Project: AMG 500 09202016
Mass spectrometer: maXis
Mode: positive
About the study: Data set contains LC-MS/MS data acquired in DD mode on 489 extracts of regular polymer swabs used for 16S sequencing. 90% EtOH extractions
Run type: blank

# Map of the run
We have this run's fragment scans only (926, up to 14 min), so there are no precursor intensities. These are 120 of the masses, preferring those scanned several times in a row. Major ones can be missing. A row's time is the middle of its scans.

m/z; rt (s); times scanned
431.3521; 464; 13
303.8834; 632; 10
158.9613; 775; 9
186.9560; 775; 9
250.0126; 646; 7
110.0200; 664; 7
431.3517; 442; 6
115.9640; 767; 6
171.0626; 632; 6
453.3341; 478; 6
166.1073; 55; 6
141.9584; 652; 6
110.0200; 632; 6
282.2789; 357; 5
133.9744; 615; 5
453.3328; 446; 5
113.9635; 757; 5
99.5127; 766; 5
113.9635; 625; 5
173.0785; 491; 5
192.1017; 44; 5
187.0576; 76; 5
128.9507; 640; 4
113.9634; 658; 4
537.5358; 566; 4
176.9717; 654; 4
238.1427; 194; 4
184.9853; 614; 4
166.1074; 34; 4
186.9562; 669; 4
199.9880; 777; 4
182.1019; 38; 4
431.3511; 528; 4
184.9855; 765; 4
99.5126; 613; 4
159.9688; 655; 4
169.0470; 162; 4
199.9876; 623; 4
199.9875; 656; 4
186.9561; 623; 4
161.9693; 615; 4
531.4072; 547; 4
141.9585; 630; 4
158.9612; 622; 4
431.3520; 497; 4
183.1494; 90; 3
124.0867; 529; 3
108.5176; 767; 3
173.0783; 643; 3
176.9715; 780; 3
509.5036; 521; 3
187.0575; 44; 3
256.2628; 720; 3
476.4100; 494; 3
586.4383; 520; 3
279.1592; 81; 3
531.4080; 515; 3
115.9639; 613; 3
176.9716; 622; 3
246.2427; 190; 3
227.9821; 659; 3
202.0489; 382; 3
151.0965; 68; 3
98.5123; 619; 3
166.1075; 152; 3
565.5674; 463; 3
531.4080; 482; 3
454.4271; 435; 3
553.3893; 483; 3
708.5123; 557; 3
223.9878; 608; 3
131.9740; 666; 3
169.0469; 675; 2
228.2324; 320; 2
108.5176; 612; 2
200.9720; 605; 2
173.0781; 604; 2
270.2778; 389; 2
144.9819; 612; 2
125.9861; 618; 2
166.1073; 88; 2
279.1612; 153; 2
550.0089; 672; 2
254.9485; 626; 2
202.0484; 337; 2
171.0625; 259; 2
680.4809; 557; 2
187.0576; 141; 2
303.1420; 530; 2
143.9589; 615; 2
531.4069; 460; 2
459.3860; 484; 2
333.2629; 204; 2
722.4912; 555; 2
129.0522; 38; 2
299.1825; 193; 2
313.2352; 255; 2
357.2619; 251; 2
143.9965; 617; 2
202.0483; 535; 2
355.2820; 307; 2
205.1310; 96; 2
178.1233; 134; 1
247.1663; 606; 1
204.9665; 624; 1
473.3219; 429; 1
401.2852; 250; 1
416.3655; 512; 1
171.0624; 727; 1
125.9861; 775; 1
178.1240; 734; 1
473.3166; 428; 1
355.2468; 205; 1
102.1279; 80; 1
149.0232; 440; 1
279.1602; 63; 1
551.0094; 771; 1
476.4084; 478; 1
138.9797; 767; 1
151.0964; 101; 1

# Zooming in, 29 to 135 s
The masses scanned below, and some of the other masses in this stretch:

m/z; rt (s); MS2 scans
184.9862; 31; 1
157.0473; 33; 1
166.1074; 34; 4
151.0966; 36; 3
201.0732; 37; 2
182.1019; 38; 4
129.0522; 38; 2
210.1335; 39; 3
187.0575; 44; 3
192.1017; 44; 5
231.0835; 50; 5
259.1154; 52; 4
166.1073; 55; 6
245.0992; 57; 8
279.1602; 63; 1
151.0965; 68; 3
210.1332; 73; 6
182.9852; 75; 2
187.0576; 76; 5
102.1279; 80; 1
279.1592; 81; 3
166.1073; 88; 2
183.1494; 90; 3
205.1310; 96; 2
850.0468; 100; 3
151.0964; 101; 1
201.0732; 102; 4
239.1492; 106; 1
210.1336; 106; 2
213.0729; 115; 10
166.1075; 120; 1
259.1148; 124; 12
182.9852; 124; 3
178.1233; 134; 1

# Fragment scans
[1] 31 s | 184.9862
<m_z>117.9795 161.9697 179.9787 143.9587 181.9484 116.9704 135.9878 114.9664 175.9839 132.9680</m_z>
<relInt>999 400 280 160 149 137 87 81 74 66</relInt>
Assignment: Likely inorganic or metal-containing ion.

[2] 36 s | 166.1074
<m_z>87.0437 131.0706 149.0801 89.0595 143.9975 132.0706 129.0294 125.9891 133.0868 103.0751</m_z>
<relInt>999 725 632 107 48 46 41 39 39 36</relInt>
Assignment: Ion formula C6H16NO4+; adduct and structure open.
Annotated peaks:
149.0801 = C6H13O4+ (loss of NH3)
131.0706 = C6H11O3+ (loss of H2O + NH3)
89.0595 = C4H9O2+ (loss of C2H7NO2)
87.0437 = C4H7O2+

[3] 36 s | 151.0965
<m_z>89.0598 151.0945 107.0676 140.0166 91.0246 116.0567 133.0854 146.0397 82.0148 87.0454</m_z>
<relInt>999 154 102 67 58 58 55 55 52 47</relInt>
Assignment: Likely formula C6H14O4 ([M+H]+, ion C6H15O4+). A better scan would help confirm this.
Chance of each structure for C6H14O4 [M+H]+:
Triethylene glycol, OCCOCCOCCO 0.44
something else 0.56
Annotated peaks:
151.0945 = C6H15O4+ (precursor)
133.0854 = C6H13O3+ (loss of H2O)
89.0598 = C4H9O2+ (loss of C2H6O2)

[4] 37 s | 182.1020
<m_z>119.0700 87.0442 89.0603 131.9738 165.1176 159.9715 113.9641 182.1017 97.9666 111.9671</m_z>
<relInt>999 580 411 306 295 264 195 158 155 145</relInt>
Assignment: Ion formula probably C6H16NO5+.

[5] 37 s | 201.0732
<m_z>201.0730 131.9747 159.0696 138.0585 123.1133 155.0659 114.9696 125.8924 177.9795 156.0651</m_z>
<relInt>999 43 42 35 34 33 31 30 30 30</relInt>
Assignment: Likely inorganic or metal-containing ion. A better scan would help confirm this.

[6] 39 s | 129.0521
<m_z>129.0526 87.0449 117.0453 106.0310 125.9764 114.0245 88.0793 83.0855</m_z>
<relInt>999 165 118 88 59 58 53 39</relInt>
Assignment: Tentatively Diethylene glycol, OCCOCCO (C4H10O3, [M+Na]+).

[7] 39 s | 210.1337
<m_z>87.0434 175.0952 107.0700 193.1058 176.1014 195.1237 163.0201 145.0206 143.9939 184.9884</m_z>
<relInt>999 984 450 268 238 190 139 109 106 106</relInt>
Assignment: Likely formula C8H16O5 ([M+NH4]+, ion C8H20NO5+).
Chance of each structure for C8H16O5 [M+NH4]+:
2-[2-[2-(2-hydroxyethoxy)ethoxy]ethoxy]acetaldehyde, O=CCOCCOCCOCCO 0.08
1,4,7,10-tetraoxacyclododecan-2-ol, OC1COCCOCCOCCO1 0.06
2-[2-(2-hydroxyethoxy)ethoxy]ethyl acetate, CC(=O)OCCOCCOCCO 0.05
something else 0.81
Annotated peaks:
193.1058 = C8H17O5+ (loss of NH3)
175.0952 = C8H15O4+ (loss of H2O + NH3)
107.0700 = C4H11O3+ (loss of C4H9NO2)
87.0434 = C4H7O2+

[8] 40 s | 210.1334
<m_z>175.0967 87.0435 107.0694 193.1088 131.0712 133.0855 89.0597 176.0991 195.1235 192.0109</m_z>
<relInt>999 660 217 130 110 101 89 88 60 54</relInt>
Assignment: Likely formula C8H16O5 ([M+NH4]+, ion C8H20NO5+).
Chance of each structure for C8H16O5 [M+NH4]+:
2-[2-[2-(2-hydroxyethoxy)ethoxy]ethoxy]acetaldehyde, O=CCOCCOCCOCCO 0.08
1,4,7,10-tetraoxacyclododecan-2-ol, OC1COCCOCCOCCO1 0.06
2-[2-(2-hydroxyethoxy)ethoxy]ethyl acetate, CC(=O)OCCOCCOCCO 0.05
something else 0.81
Annotated peaks:
175.0967 = C8H15O4+ (loss of H2O + NH3)
133.0855 = C6H13O3+ (loss of C2H7NO2)
107.0694 = C4H11O3+ (loss of C4H9NO2)
89.0597 = C4H9O2+ (loss of C4H11NO3)
87.0435 = C4H7O2+

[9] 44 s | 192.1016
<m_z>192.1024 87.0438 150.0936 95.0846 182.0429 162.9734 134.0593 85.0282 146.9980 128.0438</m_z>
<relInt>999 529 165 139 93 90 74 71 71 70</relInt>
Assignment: Ion formula C11H14NO2+; adduct and structure open.
Annotated peaks:
192.1024 = C11H14NO2+ (precursor)
134.0593 = C8H8NO+ (loss of C3H6O)
95.0846 = C7H11+ (loss of C4H3NO2)
87.0438 = C4H7O2+ (loss of C7H7N)
85.0282 = C4H5O2+ (loss of C7H9N)

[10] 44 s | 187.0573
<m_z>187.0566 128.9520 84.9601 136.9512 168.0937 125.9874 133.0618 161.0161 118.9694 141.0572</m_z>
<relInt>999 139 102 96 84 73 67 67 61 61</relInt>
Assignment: Ion formula probably C6H12NaO5+. This ion alone may not settle the call.

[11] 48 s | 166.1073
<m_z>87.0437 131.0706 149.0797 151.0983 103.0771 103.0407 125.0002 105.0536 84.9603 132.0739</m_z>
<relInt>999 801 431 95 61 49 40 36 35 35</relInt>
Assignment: Ion formula C6H16NO4+; adduct and structure open.
Annotated peaks:
149.0797 = C6H13O4+ (loss of NH3)
131.0706 = C6H11O3+ (loss of H2O + NH3)
87.0437 = C4H7O2+

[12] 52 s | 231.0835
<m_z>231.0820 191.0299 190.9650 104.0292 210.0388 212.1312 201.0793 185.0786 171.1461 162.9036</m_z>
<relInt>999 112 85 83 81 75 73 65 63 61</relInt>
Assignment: Ion formula probably C8H16NaO6+. This ion alone may not settle the call.

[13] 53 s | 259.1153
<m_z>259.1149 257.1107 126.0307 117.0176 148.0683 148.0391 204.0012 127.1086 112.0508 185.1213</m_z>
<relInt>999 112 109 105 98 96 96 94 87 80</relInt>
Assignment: Formula: undetermined. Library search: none.

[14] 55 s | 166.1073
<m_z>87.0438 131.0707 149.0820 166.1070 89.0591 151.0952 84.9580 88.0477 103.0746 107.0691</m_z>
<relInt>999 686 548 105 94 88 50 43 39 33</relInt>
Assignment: Ion formula probably C6H16NO4+. A better scan would help confirm this.
Chance of each structure for C6H12O4 [M+NH4]+:
2-[2-(2-hydroxyethoxy)ethoxy]acetaldehyde, O=CCOCCOCCO 0.17
2-(2-hydroxyethoxy)ethyl acetate, CC(=O)OCCOCCO 0.05
something else 0.78
Annotated peaks:
166.1070 = C6H16NO4+ (precursor)
131.0707 = C6H11O3+ (loss of H2O + NH3)
89.0591 = C4H9O2+ (loss of C2H7NO2)
87.0438 = C4H7O2+

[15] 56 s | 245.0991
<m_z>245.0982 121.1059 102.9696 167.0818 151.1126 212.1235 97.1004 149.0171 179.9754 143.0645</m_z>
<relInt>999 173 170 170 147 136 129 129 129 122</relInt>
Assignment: Formula: undetermined. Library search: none.

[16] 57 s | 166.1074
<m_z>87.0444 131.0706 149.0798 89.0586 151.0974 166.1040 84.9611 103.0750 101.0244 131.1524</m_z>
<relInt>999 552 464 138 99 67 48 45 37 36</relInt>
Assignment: Ion formula C6H16NO4+; adduct and structure open.
Annotated peaks:
149.0798 = C6H13O4+ (loss of NH3)
131.0706 = C6H11O3+ (loss of H2O + NH3)
103.0750 = C5H11O2+ (loss of CH5NO2)
89.0586 = C4H9O2+ (loss of C2H7NO2)
87.0444 = C4H7O2+

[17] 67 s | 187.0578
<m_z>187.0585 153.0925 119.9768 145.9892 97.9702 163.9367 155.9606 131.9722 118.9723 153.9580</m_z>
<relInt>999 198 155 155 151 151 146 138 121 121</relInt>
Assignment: Ion formula probably C6H12NaO5+. The call may need more than this one scan. Some main peaks are unassigned, so the spectrum may be mixed.

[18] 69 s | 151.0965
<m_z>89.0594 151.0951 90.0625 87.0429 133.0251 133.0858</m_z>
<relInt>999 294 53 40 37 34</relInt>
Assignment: Likely formula C6H14O4 ([M+H]+, ion C6H15O4+). Class: Organooxygen compounds.
Chance of each structure for C6H14O4 [M+H]+:
Triethylene glycol, OCCOCCOCCO 0.56
something else 0.44
Annotated peaks:
151.0951 = C6H15O4+ (precursor)
89.0594 = C4H9O2+ (loss of C2H6O2)

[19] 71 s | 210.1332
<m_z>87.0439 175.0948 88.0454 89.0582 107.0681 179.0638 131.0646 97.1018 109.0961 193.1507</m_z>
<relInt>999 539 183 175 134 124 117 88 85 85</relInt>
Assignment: Ion formula C8H20NO5+; adduct and structure open. A better scan would help confirm this.

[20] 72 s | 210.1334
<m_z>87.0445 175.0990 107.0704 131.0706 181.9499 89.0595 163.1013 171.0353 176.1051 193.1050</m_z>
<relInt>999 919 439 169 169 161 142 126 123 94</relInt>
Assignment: Ion formula C8H20NO5+; adduct and structure open. A better scan would help confirm this.
Annotated peaks:
131.0706 = C6H11O3+
107.0704 = C4H11O3+ (loss of C4H9NO2)
89.0595 = C4H9O2+ (loss of C4H11NO3)
87.0445 = C4H7O2+

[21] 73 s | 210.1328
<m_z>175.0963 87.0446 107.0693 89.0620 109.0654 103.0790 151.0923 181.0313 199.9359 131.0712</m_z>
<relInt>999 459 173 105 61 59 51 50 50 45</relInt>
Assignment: Likely formula C8H16O5 ([M+NH4]+, ion C8H20NO5+). A better scan would help confirm this.
Chance of each structure for C8H16O5 [M+NH4]+:
2-[2-[2-(2-hydroxyethoxy)ethoxy]ethoxy]acetaldehyde, O=CCOCCOCCOCCO 0.15
1,4,7,10-tetraoxacyclododecan-2-ol, OC1COCCOCCOCCO1 0.05
2-[2-(2-hydroxyethoxy)ethoxy]ethyl acetate, CC(=O)OCCOCCOCCO 0.05
something else 0.75
Annotated peaks:
175.0963 = C8H15O4+ (loss of H2O + NH3)
109.0654 = C7H9O+
107.0693 = C4H11O3+ (loss of C4H9NO2)
87.0446 = C4H7O2+

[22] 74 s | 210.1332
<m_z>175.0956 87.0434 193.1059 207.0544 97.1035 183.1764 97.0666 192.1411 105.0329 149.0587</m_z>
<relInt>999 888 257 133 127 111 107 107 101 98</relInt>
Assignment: Ion formula probably C8H20NO5+.
Annotated peaks:
193.1059 = C8H17O5+ (loss of NH3)
175.0956 = C8H15O4+ (loss of H2O + NH3)
105.0329 = C7H5O+
87.0434 = C4H7O2+

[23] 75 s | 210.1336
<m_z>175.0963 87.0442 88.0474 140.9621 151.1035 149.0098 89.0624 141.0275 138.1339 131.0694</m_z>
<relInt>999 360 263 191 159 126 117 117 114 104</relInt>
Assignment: Likely formula C8H16O5 ([M+NH4]+, ion C8H20NO5+). A better scan would help confirm this.
Chance of each structure for C8H16O5 [M+NH4]+:
2-[2-[2-(2-hydroxyethoxy)ethoxy]ethoxy]acetaldehyde, O=CCOCCOCCOCCO 0.15
1,4,7,10-tetraoxacyclododecan-2-ol, OC1COCCOCCOCCO1 0.05
2-[2-(2-hydroxyethoxy)ethoxy]ethyl acetate, CC(=O)OCCOCCOCCO 0.05
something else 0.75
Annotated peaks:
175.0963 = C8H15O4+ (loss of H2O + NH3)
131.0694 = C6H11O3+
87.0442 = C4H7O2+

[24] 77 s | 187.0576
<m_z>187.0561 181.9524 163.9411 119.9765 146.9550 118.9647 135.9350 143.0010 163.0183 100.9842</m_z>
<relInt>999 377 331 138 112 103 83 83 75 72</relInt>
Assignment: Ion formula probably C6H12NaO5+. The call may need more than this one scan.

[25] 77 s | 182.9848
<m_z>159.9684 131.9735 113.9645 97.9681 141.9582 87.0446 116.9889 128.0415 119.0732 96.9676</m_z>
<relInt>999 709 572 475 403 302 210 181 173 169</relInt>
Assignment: Likely inorganic or metal-containing ion. A better scan would help confirm this.

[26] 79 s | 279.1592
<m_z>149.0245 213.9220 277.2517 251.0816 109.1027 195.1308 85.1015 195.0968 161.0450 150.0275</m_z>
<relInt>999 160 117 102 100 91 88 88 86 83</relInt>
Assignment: Likely formula C16H22O4 ([M+H]+, ion C16H23O4+).

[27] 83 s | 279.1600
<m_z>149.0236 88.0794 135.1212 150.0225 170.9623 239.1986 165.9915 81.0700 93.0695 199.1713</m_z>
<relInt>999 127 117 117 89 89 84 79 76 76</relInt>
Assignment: Likely formula C16H22O4 ([M+H]+, ion C16H23O4+). Class: Benzene and substituted derivatives.
Chance of each structure for C16H22O4 [M+H]+:
Dibutyl phthalate, CCCCOC(=O)c1ccccc1C(=O)OCCCC 0.16
something else 0.84
Annotated peaks:
149.0236 = C8H5O3+ (loss of C8H18O)
93.0695 = C7H9+ (loss of C9H14O4)
81.0700 = C6H9+ (loss of C10H14O4)

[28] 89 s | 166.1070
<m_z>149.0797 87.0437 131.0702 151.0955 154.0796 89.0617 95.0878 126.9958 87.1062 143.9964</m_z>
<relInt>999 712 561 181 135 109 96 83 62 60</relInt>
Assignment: Likely formula C6H12O4 ([M+NH4]+, ion C6H16NO4+).
Chance of each structure for C6H12O4 [M+NH4]+:
2-[2-(2-hydroxyethoxy)ethoxy]acetaldehyde, O=CCOCCOCCO 0.40
C=C(OCCO)OCCO (in silico) 0.05
2-(2-hydroxyethoxy)ethyl acetate, CC(=O)OCCOCCO 0.03
something else 0.52
Annotated peaks:
149.0797 = C6H13O4+ (loss of NH3)
131.0702 = C6H11O3+ (loss of H2O + NH3)
87.0437 = C4H7O2+

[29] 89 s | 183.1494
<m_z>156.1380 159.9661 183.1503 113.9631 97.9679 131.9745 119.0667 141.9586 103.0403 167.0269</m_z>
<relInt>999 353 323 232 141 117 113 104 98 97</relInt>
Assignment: Likely formula C10H18N2O ([M+H]+, ion C10H19N2O+).

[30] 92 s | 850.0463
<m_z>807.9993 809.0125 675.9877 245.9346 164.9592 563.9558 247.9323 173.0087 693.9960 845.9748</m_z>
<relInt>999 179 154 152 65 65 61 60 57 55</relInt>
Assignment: Precursor loses C3H6 to 807.9993. Formula: undetermined. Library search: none.

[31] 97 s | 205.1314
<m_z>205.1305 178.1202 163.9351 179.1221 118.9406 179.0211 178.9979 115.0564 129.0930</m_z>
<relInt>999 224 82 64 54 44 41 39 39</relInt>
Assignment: Ion formula C10H18N2NaO+; adduct and structure open. A better scan would help confirm this.

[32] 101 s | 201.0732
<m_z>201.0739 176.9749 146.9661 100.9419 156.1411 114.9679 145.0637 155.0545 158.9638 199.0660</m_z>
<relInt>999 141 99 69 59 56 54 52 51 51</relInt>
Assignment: Likely inorganic or metal-containing ion. A better scan would help confirm this.

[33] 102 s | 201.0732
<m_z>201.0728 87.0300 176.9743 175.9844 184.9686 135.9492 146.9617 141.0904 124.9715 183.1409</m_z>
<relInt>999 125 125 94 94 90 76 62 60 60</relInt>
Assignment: Likely inorganic or metal-containing ion. A better scan would help confirm this.

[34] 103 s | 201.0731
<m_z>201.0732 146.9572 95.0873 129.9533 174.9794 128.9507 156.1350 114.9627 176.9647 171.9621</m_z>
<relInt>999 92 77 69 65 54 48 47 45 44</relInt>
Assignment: Likely inorganic or metal-containing ion. A better scan would help confirm this.

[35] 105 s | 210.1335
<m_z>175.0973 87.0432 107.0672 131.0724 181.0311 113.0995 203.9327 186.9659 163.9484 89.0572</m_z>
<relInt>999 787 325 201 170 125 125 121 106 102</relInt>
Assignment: Likely formula C8H16O5 ([M+NH4]+, ion C8H20NO5+). A better scan would help confirm this.
Chance of each structure for C8H16O5 [M+NH4]+:
2-[2-[2-(2-hydroxyethoxy)ethoxy]ethoxy]acetaldehyde, O=CCOCCOCCOCCO 0.15
1,4,7,10-tetraoxacyclododecan-2-ol, OC1COCCOCCOCCO1 0.05
2-[2-(2-hydroxyethoxy)ethoxy]ethyl acetate, CC(=O)OCCOCCOCCO 0.05
something else 0.75
Annotated peaks:
175.0973 = C8H15O4+ (loss of H2O + NH3)
87.0432 = C4H7O2+

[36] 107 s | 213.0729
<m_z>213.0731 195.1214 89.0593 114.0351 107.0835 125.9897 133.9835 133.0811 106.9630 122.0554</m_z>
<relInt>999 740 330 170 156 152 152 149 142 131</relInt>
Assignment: Ion formula probably C8H14NaO5+. The call may need more than this one scan.

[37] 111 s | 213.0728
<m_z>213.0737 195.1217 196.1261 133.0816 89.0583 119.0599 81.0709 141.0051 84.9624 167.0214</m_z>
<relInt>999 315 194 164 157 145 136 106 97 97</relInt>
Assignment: Formula: undetermined. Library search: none.

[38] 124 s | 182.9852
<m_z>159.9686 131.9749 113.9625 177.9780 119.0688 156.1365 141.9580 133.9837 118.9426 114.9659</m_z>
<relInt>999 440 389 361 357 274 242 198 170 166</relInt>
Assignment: Likely inorganic or metal-containing ion.

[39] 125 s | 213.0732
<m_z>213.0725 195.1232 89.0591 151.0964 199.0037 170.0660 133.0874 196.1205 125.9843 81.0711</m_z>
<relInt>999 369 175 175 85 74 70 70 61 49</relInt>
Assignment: Precursor loses HNCO to 170.0660. Formula: undetermined. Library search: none.

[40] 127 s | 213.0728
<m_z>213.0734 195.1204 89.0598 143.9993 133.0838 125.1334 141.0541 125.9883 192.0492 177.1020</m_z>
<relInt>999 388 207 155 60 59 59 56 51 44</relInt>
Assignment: Formula: undetermined. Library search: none.

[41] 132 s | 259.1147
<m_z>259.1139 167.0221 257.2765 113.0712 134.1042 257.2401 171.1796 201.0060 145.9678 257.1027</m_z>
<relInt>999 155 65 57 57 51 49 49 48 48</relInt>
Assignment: Formula: undetermined. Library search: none.

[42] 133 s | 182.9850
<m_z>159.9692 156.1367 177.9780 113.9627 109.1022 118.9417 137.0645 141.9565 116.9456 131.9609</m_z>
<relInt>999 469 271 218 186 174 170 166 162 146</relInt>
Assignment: Likely inorganic or metal-containing ion.

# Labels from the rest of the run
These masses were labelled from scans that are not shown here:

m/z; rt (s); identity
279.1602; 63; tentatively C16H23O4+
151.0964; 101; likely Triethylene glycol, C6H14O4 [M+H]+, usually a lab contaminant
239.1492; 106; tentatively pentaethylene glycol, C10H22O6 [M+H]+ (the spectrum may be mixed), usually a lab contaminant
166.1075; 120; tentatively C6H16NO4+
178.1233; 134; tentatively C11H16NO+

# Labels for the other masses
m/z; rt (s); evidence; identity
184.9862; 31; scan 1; probably an inorganic or metal-containing ion
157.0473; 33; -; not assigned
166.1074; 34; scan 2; C6H16NO4+
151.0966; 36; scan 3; probably C6H14O4 [M+H]+
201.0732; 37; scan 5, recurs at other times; probably an inorganic or metal-containing ion (perhaps background, or a peak's tail)
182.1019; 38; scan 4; tentatively C6H16NO5+
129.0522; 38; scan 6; tentatively Diethylene glycol, C4H10O3 [M+Na]+, usually a lab contaminant
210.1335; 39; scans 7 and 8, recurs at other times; probably C8H16O5 [M+NH4]+ (perhaps background, or a peak's tail)
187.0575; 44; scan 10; tentatively C6H12NaO5+
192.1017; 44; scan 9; C11H14NO2+
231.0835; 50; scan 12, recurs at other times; tentatively C8H16NaO6+ (perhaps background, or a peak's tail)
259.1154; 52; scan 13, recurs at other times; not assigned (perhaps background, or a peak's tail)
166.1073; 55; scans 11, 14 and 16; C6H16NO4+
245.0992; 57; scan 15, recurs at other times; not assigned (perhaps background, or a peak's tail)
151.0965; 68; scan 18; probably C6H14O4 [M+H]+
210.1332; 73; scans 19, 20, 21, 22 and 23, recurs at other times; probably C8H16O5 [M+NH4]+ (perhaps background, or a peak's tail)
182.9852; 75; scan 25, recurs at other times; probably an inorganic or metal-containing ion (perhaps background, or a peak's tail)
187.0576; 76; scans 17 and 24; tentatively C6H12NaO5+ (the spectrum may be mixed)
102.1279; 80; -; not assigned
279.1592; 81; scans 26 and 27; probably C16H22O4 [M+H]+
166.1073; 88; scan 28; probably C6H12O4 [M+NH4]+
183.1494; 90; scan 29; probably C10H18N2O [M+H]+
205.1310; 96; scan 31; probably C10H18N2NaO+
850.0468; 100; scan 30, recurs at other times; not assigned (perhaps background, or a peak's tail)
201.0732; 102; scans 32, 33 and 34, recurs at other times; probably an inorganic or metal-containing ion (perhaps background, or a peak's tail)
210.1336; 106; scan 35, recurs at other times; probably C8H16O5 [M+NH4]+ (perhaps background, or a peak's tail)
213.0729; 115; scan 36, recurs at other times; tentatively C8H14NaO5+ (perhaps background, or a peak's tail)
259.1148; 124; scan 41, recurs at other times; not assigned (perhaps background, or a peak's tail)
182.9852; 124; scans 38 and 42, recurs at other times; probably an inorganic or metal-containing ion (perhaps background, or a peak's tail)